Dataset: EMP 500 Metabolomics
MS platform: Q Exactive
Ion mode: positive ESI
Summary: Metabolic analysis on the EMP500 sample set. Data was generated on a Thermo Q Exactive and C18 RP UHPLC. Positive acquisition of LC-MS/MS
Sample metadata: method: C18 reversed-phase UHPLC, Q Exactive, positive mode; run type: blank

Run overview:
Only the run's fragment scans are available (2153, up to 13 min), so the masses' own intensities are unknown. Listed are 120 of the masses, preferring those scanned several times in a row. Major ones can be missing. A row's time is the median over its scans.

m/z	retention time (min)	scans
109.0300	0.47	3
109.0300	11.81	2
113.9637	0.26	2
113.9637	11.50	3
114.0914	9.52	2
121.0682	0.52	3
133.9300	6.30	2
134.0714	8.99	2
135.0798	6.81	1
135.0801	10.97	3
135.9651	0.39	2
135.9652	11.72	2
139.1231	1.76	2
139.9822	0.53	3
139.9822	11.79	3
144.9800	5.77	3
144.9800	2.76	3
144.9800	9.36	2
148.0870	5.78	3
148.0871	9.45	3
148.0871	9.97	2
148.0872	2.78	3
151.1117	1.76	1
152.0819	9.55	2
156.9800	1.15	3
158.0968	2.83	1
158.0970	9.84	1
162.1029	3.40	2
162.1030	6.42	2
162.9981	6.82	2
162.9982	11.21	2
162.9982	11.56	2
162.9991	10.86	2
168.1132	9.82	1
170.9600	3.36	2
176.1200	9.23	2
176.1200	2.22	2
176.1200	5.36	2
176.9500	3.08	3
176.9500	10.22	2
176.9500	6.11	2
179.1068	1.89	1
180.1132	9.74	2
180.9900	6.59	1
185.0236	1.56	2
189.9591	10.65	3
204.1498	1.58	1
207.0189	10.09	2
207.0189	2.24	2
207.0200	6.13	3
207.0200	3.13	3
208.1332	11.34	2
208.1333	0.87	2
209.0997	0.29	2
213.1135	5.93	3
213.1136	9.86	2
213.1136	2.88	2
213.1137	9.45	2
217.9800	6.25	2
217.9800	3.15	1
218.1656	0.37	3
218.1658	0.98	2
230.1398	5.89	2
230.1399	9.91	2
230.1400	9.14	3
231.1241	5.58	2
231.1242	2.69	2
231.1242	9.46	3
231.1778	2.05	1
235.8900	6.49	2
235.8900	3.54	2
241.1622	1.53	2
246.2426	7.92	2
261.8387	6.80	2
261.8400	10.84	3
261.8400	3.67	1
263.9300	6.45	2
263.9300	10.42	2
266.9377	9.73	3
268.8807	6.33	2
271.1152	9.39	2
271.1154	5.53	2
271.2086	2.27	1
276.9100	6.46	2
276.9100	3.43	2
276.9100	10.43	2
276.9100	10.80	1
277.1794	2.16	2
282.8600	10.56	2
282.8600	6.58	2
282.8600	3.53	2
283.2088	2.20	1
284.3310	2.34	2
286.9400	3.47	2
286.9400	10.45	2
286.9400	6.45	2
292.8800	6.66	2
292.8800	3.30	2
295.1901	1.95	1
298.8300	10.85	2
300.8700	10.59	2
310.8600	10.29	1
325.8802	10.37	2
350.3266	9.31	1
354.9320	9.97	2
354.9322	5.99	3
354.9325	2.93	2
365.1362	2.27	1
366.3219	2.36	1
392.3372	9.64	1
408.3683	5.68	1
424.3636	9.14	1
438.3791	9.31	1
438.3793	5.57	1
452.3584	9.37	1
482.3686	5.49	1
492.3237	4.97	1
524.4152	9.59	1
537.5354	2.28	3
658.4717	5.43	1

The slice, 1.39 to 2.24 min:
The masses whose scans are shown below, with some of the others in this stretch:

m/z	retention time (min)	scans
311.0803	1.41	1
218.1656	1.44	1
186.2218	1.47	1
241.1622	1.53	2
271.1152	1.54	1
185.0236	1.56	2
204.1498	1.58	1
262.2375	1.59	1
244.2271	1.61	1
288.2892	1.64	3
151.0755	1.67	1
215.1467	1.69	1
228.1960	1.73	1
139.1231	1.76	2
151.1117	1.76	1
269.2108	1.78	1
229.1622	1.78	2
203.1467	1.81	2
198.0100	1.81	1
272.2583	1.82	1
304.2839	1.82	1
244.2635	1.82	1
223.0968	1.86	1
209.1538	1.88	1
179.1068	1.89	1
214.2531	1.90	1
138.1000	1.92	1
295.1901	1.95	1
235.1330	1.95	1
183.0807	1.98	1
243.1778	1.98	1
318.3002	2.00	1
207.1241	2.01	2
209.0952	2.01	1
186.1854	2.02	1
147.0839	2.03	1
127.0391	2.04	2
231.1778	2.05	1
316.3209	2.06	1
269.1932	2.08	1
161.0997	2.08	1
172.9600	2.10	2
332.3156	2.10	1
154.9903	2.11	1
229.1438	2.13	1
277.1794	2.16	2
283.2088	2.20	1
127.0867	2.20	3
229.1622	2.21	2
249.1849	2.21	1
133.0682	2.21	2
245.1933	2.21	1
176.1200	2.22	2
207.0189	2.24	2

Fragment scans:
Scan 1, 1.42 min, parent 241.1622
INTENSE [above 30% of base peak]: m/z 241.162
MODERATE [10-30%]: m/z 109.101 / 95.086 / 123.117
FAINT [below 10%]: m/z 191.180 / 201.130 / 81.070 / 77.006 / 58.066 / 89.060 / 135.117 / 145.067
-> C14H25OS+; most likely C14H24OS as [M+H]+. No structure assigned.
Peaks: 77.006 = C2H5OS+ | 81.070 = C6H9+ | 95.086 = C7H11+ | 109.101 = C8H13+ | 123.117 = C9H15+ | 135.117 = C10H15+ | 191.180 = C14H23+ loss of H2OS | 201.130 = C11H21OS+ loss of C3H4 | 241.162 = C14H25OS+ (precursor)

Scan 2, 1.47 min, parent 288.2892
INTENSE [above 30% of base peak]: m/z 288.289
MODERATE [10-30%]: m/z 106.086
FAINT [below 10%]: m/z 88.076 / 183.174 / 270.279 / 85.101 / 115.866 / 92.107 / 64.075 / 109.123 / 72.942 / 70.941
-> C17H38NO2+; most likely C17H37NO2 as [M+H]+. No structure assigned.
Ranked candidates for C17H34O2 [M+NH4]+: 0.09 Methyl hexadecanoate, CCCCCCCCCCCCCCCC(=O)OC | 0.05 FA 17:0, CCCCCCCCCCCCCCCCC(=O)O | 0.86 not listed
Peaks: 85.101 = C6H13+ | 88.076 = C4H10NO+ | 106.086 = C4H12NO2+ | 270.279 = C17H36NO+ loss of H2O | 288.289 = C17H38NO2+ (precursor)

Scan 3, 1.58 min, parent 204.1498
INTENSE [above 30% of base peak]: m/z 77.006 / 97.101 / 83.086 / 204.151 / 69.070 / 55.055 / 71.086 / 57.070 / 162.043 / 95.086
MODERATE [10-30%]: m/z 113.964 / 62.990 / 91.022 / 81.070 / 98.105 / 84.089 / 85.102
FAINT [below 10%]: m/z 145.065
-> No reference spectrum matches. Formula: undetermined. Low-mass fragments fit 97.101 C7H13+, 95.086 C7H11+, 85.102 C6H13+, 83.086 C6H11+, 81.070 C6H9+, 71.086 C5H11+, 69.070 C5H9+, 57.070 C4H9+, 55.055 C4H7+.

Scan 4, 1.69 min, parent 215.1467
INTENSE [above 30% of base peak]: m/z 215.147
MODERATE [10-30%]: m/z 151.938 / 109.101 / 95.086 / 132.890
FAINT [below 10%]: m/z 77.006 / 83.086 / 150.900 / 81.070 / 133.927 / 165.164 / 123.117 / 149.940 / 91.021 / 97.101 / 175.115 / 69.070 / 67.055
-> Best ion formula, uncertain: C12H23OS+.
Peaks: 67.055 = C5H7+ | 69.070 = C5H9+ | 77.006 = C2H5OS+ | 81.070 = C6H9+ | 83.086 = C6H11+ | 91.021 = C3H7OS+ | 95.086 = C7H11+ | 97.101 = C7H13+ | 109.101 = C8H13+ | 123.117 = C9H15+ loss of C3H8OS | 165.164 = C12H21+ loss of H2OS | 175.115 = C9H19OS+ loss of C3H4 | 215.147 = C12H23OS+ (precursor)

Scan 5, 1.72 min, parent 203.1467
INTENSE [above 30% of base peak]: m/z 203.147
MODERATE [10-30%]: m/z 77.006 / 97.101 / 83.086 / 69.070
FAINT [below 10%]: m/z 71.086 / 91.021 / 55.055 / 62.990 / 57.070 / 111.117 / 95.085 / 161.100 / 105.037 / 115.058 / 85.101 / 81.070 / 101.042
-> C11H23OS+; most likely C11H22OS as [M+H]+. No structure assigned.
Peaks: 55.055 = C4H7+ | 57.070 = C4H9+ | 62.990 = CH3OS+ | 69.070 = C5H9+ | 71.086 = C5H11+ | 77.006 = C2H5OS+ | 81.070 = C6H9+ | 83.086 = C6H11+ | 85.101 = C6H13+ | 91.021 = C3H7OS+ | 95.085 = C7H11+ | 97.101 = C7H13+ | 101.042 = C5H9S+ | 105.037 = C4H9OS+ loss of C7H14 | 111.117 = C8H15+ loss of C3H8OS | 115.058 = C6H11S+ loss of C5H12O | 161.100 = C8H17OS+ loss of C3H6 | 203.147 = C11H23OS+ (precursor)

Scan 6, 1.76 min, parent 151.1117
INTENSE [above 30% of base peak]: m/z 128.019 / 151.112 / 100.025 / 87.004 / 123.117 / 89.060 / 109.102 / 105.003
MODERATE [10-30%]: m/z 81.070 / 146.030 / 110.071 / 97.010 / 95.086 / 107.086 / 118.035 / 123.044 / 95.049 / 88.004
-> Best ion formula, uncertain: C10H15O+. May be an in-source fragment.

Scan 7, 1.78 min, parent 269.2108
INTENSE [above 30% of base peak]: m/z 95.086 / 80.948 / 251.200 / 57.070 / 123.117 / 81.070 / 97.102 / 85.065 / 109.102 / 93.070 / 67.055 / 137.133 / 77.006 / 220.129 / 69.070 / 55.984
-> Ion formula C16H29O3+; adduct and structure open.
Peaks: 57.070 = C4H9+ | 67.055 = C5H7+ | 69.070 = C5H9+ | 81.070 = C6H9+ | 85.065 = C5H9O+ | 93.070 = C7H9+ | 95.086 = C7H11+ | 97.102 = C7H13+ | 109.102 = C8H13+ | 123.117 = C9H15+ | 137.133 = C10H17+ | 251.200 = C16H27O2+ loss of H2O

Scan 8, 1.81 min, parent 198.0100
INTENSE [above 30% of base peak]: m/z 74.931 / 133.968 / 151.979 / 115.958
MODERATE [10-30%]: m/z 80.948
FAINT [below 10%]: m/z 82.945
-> Reads as inorganic or metal-containing ion.

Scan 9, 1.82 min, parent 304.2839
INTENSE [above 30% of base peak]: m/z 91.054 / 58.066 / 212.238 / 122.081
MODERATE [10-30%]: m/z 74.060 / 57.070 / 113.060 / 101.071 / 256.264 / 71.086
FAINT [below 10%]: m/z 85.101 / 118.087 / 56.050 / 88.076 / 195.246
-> Tentatively N,N-bis(2-hydroxyethyl)tridecan-1-amine oxide, CCCCCCCCCCCCC[N+]([O-])(CCO)CCO or a related isomer (C17H37NO3, [M+H]+).
Peaks: 56.050 = C3H6N+ | 57.070 = C4H9+ | 58.066 = C3H8N+ | 71.086 = C5H11+ | 74.060 = C3H8NO+ | 85.101 = C6H13+ | 88.076 = C4H10NO+ | 91.054 = C7H7+ | 113.060 = C6H9O2+ | 118.087 = C5H12NO2+ | 122.081 = C4H12NO3+ | 212.238 = C14H30N+ loss of C3H8O3 | 256.264 = C16H34NO+ loss of CH4O2

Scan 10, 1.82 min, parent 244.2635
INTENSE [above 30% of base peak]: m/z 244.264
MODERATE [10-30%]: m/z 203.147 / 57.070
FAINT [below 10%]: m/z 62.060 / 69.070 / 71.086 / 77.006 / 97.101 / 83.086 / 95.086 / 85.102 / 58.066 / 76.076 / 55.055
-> Ion formula C15H34NO+; adduct and structure open. Likely class: Organooxygen compounds.
Peaks: 55.055 = C4H7+ | 57.070 = C4H9+ | 58.066 = C3H8N+ | 62.060 = C2H8NO+ | 69.070 = C5H9+ | 71.086 = C5H11+ | 76.076 = C3H10NO+ | 83.086 = C6H11+ | 85.102 = C6H13+ | 95.086 = C7H11+ | 97.101 = C7H13+ | 244.264 = C15H34NO+ (precursor)

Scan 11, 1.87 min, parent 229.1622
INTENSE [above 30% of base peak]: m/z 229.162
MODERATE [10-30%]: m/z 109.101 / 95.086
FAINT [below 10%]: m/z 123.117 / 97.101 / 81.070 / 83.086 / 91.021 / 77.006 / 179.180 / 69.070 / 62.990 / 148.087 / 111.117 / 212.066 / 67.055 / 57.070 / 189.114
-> C13H25OS+; most likely C13H24OS as [M+H]+. No structure assigned.
Peaks: 57.070 = C4H9+ | 62.990 = CH3OS+ | 67.055 = C5H7+ | 69.070 = C5H9+ | 77.006 = C2H5OS+ | 81.070 = C6H9+ | 83.086 = C6H11+ | 91.021 = C3H7OS+ | 95.086 = C7H11+ | 97.101 = C7H13+ | 109.101 = C8H13+ | 111.117 = C8H15+ | 123.117 = C9H15+ | 179.180 = C13H23+ loss of H2OS | 229.162 = C13H25OS+ (precursor)

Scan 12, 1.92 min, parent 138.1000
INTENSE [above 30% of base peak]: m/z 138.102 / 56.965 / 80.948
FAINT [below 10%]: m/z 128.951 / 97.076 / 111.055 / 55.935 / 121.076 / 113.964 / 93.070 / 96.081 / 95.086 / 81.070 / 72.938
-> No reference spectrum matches. Formula: undetermined.

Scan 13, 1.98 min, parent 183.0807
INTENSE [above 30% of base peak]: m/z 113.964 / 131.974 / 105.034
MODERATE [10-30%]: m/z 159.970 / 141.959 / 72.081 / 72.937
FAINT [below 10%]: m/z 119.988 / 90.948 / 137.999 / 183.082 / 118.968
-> Best ion formula, uncertain: C13H11O+. Some main peaks are unassigned, so the spectrum may be mixed.

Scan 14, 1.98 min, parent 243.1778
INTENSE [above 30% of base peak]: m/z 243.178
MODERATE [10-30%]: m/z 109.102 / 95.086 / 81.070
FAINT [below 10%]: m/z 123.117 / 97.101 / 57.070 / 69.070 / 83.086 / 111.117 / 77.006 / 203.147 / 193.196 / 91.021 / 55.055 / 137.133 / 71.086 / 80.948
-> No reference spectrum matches. Tentative formulas, best first: C14H27OS+, score 0.80. Under C14H27OS+: assigned ions: 203.147 C11H23OS+, 193.196 C14H25+, 137.133 C10H17+, 123.117 C9H15+, 111.117 C8H15+, 109.102 C8H13+, 97.101 C7H13+, 95.086 C7H11+, 91.021 C3H7OS+, 83.086 C6H11+, 81.070 C6H9+, 77.006 C2H5OS+, 71.086 C5H11+, 69.070 C5H9+, 57.070 C4H9+, 55.055 C4H7+.

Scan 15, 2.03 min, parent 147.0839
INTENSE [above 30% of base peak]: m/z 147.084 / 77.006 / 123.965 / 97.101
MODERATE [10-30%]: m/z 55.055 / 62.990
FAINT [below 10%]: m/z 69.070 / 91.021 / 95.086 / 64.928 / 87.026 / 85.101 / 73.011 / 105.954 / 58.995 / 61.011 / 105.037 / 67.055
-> C7H15OS+; most likely C7H14OS as [M+H]+. No structure assigned.
Peaks: 55.055 = C4H7+ loss of C3H8OS | 58.995 = C2H3S+ loss of C5H12O | 61.011 = C2H5S+ loss of C5H10O | 62.990 = CH3OS+ loss of C6H12 | 67.055 = C5H7+ | 69.070 = C5H9+ loss of C2H6OS | 73.011 = C3H5S+ loss of C4H10O | 77.006 = C2H5OS+ loss of C5H10 | 85.101 = C6H13+ loss of CH2OS | 87.026 = C4H7S+ loss of C3H8O | 91.021 = C3H7OS+ loss of C4H8 | 95.086 = C7H11+ | 97.101 = C7H13+ loss of H2OS | 105.037 = C4H9OS+ loss of C3H6 | 147.084 = C7H15OS+ (precursor)

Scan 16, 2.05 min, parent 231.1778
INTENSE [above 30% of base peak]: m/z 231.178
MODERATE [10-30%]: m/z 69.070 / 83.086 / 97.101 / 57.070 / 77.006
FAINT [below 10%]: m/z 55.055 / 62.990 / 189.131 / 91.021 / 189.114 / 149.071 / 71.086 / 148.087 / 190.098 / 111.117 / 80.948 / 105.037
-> C13H27OS+; most likely C13H26OS as [M+H]+. No structure assigned.
Ranked candidates for C13H26OS [M+H]+: 0.10 1-sulfinyltridecane, CCCCCCCCCCCCC=S=O | 0.90 not listed
Peaks: 55.055 = C4H7+ | 57.070 = C4H9+ | 62.990 = CH3OS+ | 69.070 = C5H9+ | 71.086 = C5H11+ | 77.006 = C2H5OS+ | 83.086 = C6H11+ | 91.021 = C3H7OS+ | 97.101 = C7H13+ | 105.037 = C4H9OS+ | 111.117 = C8H15+ | 189.131 = C10H21OS+ loss of C3H6 | 231.178 = C13H27OS+ (precursor)

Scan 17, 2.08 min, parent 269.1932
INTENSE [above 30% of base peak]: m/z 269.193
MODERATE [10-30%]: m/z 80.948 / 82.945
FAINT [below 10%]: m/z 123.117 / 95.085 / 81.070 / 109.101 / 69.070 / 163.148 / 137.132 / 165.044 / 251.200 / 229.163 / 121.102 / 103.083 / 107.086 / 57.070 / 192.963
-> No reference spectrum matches. Formula: undetermined. Low-mass fragments fit 163.148 C12H19+, 137.132 C10H17+, 123.117 C9H15+, 121.102 C9H13+, 109.101 C8H13+, 107.086 C8H11+, 95.085 C7H11+, 81.070 C6H9+, 69.070 C5H9+, 57.070 C4H9+.

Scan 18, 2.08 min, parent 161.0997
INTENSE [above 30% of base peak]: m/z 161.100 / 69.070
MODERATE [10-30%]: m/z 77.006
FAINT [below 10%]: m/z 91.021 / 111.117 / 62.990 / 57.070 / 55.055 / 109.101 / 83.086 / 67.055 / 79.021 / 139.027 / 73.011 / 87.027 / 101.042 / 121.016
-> C8H17OS+; most likely C8H16OS as [M+H]+. No structure assigned.
Ranked candidates for C8H16OS [M+H]+: 0.14 1-sulfinyloctane, CCCCCCCC=S=O | 0.04 3-butyl-1-oxido-2,3,4,5-tetrahydrothiophen-1-ium, CCCCC1CC[S+]([O-])C1 | 0.04 2,4,6-trimethylthiane 1-oxide, CC1CC(C)S(=O)C(C)C1 | 0.78 not listed
Peaks: 55.055 = C4H7+ | 57.070 = C4H9+ | 62.990 = CH3OS+ loss of C7H14 | 67.055 = C5H7+ | 69.070 = C5H9+ loss of C3H8OS | 73.011 = C3H5S+ loss of C5H12O | 77.006 = C2H5OS+ loss of C6H12 | 79.021 = C2H7OS+ loss of C6H10 | 83.086 = C6H11+ loss of C2H6OS | 87.027 = C4H7S+ loss of C4H10O | 91.021 = C3H7OS+ loss of C5H10 | 101.042 = C5H9S+ loss of C3H8O | 109.101 = C8H13+ | 111.117 = C8H15+ loss of H2OS | 161.100 = C8H17OS+ (precursor)

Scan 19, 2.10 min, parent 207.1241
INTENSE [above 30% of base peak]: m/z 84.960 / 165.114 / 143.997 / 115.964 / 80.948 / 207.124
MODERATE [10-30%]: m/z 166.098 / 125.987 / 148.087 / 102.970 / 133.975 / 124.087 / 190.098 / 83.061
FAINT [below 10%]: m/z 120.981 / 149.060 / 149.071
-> Ion formula C10H15N4O+; adduct and structure open. This scan alone may not settle the call. Some main peaks are unassigned, so the spectrum may be mixed.

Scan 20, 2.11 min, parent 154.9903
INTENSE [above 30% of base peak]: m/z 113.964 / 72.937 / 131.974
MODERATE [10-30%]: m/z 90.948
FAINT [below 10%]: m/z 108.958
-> Reads as inorganic or metal-containing ion.

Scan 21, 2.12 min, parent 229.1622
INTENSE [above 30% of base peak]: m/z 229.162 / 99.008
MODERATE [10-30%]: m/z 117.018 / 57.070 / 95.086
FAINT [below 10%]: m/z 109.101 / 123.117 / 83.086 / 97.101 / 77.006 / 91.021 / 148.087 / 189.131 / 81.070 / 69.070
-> Best ion formula, uncertain: C13H25OS+. The call may need more than this one scan.

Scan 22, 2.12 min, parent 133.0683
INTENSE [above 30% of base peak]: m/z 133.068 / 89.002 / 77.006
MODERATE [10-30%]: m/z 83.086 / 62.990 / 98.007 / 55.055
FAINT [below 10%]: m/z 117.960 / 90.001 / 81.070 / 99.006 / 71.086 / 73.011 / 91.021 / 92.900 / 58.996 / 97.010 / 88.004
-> C6H13OS+; most likely C6H12OS as [M+H]+. No structure assigned.
Ranked candidates for C6H12OS [M+H]+: 0.13 1-sulfinylhexane, CCCCCC=S=O | 0.87 not listed
Peaks: 55.055 = C4H7+ loss of C2H6OS | 58.996 = C2H3S+ loss of C4H10O | 62.990 = CH3OS+ loss of C5H10 | 71.086 = C5H11+ loss of CH2OS | 73.011 = C3H5S+ loss of C3H8O | 77.006 = C2H5OS+ loss of C4H8 | 81.070 = C6H9+ | 83.086 = C6H11+ loss of H2OS | 91.021 = C3H7OS+ loss of C3H6 | 133.068 = C6H13OS+ (precursor)

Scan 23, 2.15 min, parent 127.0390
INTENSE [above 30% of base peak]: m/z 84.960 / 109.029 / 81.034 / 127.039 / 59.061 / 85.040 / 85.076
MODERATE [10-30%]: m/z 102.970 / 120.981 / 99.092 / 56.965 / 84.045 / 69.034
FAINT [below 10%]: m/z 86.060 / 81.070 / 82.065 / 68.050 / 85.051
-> Best ion formula, uncertain: C6H7O3+.

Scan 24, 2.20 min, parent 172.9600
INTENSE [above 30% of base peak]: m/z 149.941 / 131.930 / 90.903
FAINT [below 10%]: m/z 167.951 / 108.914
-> Reads as inorganic or metal-containing ion.

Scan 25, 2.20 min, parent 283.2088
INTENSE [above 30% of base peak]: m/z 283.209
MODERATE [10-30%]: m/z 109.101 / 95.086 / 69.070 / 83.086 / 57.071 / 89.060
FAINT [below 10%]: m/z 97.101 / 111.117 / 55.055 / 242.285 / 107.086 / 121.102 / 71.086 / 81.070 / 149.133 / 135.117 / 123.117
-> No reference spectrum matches. Tentative formulas, best first: C17H31OS+, score 0.30. Low-mass fragments fit 149.133 C11H17+, 135.117 C10H15+, 123.117 C9H15+, 121.102 C9H13+, 111.117 C8H15+, 109.101 C8H13+, 107.086 C8H11+, 97.101 C7H13+, 95.086 C7H11+, 83.086 C6H11+, 81.070 C6H9+, 71.086 C5H11+, 69.070 C5H9+, 57.071 C4H9+, 55.055 C4H7+.

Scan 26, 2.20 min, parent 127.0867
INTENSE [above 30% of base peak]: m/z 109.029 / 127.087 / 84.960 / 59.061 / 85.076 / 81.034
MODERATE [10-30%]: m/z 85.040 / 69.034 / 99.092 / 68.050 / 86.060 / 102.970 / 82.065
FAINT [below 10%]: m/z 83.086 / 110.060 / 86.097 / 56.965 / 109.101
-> C6H11N2O+; most likely C6H10N2O as [M+H]+. No structure assigned.
Ranked candidates for C6H10N2O [M+H]+: 0.24 2,4-dimethyl-4,5-dihydro-1H-pyrimidin-6-one, CC1=NC(C)CC(=O)N1 | 0.12 2,5-dimethyl-4,5-dihydro-1H-pyrimidin-6-one, CC1=NCC(C)C(=O)N1 | 0.04 2-methyl-1,4,5,6-tetrahydro-1,3-diazepin-7-one, CC1=NCCCC(=O)N1 | 0.60 not listed
Peaks: 59.061 = C2H7N2+ loss of C4H4O | 68.050 = C4H6N+ loss of C2H5NO | 69.034 = C4H5O+ loss of C2H6N2 | 81.034 = C5H5O+ loss of CH6N2 | 82.065 = C5H8N+ loss of CH3NO | 85.040 = C3H5N2O+ loss of C3H6 | 85.076 = C4H9N2+ loss of C2H2O | 86.060 = C4H8NO+ loss of C2H3N | 99.092 = C5H11N2+ loss of CO | 110.060 = C6H8NO+ loss of NH3 | 127.087 = C6H11N2O+ (precursor)

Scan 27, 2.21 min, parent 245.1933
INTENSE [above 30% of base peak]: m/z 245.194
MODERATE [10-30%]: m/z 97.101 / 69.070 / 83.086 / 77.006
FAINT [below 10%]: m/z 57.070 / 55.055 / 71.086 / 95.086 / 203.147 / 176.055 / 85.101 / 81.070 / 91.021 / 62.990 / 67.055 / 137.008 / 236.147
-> C14H29OS+; most likely C14H28OS as [M+H]+. No structure assigned.
Peaks: 55.055 = C4H7+ | 57.070 = C4H9+ | 62.990 = CH3OS+ | 67.055 = C5H7+ | 69.070 = C5H9+ | 71.086 = C5H11+ | 77.006 = C2H5OS+ | 81.070 = C6H9+ | 83.086 = C6H11+ | 85.101 = C6H13+ | 91.021 = C3H7OS+ | 95.086 = C7H11+ | 97.101 = C7H13+ | 203.147 = C11H23OS+ loss of C3H6 | 245.194 = C14H29OS+ (precursor)

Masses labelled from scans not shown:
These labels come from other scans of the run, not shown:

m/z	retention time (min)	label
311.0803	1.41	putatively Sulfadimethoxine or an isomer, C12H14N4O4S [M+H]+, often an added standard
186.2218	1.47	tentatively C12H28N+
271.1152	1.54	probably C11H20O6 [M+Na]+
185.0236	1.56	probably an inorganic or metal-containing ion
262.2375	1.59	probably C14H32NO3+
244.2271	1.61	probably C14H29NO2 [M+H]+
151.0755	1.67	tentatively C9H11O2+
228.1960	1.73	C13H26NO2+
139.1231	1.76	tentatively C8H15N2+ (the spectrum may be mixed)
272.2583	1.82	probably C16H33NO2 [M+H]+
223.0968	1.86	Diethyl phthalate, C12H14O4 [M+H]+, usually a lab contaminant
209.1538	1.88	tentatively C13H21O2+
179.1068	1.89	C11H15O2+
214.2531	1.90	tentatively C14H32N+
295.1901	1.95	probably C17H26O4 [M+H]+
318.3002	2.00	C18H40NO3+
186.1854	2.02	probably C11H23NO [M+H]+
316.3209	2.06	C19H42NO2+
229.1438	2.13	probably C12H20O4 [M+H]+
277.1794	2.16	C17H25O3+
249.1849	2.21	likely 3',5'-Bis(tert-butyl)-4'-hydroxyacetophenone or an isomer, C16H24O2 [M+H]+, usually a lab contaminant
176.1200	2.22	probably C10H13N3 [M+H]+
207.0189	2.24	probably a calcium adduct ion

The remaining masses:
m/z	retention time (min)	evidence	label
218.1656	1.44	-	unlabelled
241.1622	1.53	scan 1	probably C14H24OS [M+H]+
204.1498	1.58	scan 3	unlabelled
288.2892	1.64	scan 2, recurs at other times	probably C17H37NO2 [M+H]+ (perhaps background, or a peak's tail)
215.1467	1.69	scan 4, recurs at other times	tentatively C12H23OS+ (perhaps background, or a peak's tail)
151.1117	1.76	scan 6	tentatively C10H15O+
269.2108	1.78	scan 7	C16H29O3+
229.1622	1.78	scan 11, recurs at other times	probably C13H24OS [M+H]+ (perhaps background, or a peak's tail)
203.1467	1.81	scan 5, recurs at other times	probably C11H22OS [M+H]+ (perhaps background, or a peak's tail)
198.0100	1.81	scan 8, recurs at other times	probably an inorganic or metal-containing ion (perhaps background, or a peak's tail)
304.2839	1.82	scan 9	tentatively N,N-bis(2-hydroxyethyl)tridecan-1-amine oxide or an isomer, C17H37NO3 [M+H]+, usually a lab contaminant
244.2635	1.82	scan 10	C15H34NO+
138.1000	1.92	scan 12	unlabelled
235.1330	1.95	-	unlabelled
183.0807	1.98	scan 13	tentatively C13H11O+ (the spectrum may be mixed)
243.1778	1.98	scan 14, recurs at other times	unlabelled (perhaps background, or a peak's tail)
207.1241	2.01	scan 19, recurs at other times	probably C10H15N4O+ (the spectrum may be mixed) (perhaps background, or a peak's tail)
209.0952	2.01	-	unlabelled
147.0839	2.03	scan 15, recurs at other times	probably C7H14OS [M+H]+ (perhaps background, or a peak's tail)
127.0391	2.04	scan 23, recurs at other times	tentatively C6H7O3+ (perhaps background, or a peak's tail)
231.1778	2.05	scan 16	probably C13H26OS [M+H]+
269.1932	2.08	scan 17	unlabelled
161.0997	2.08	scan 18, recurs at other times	probably C8H16OS [M+H]+ (perhaps background, or a peak's tail)
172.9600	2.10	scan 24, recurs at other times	probably an inorganic or metal-containing ion (perhaps background, or a peak's tail)
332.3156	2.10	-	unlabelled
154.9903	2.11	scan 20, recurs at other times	probably an inorganic or metal-containing ion (perhaps background, or a peak's tail)
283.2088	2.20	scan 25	unlabelled
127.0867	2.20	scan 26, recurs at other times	probably C6H10N2O [M+H]+ (perhaps background, or a peak's tail)
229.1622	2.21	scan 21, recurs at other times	tentatively C13H25OS+ (perhaps background, or a peak's tail)
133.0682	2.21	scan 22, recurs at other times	probably C6H12OS [M+H]+ (perhaps background, or a peak's tail)
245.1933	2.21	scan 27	probably C14H28OS [M+H]+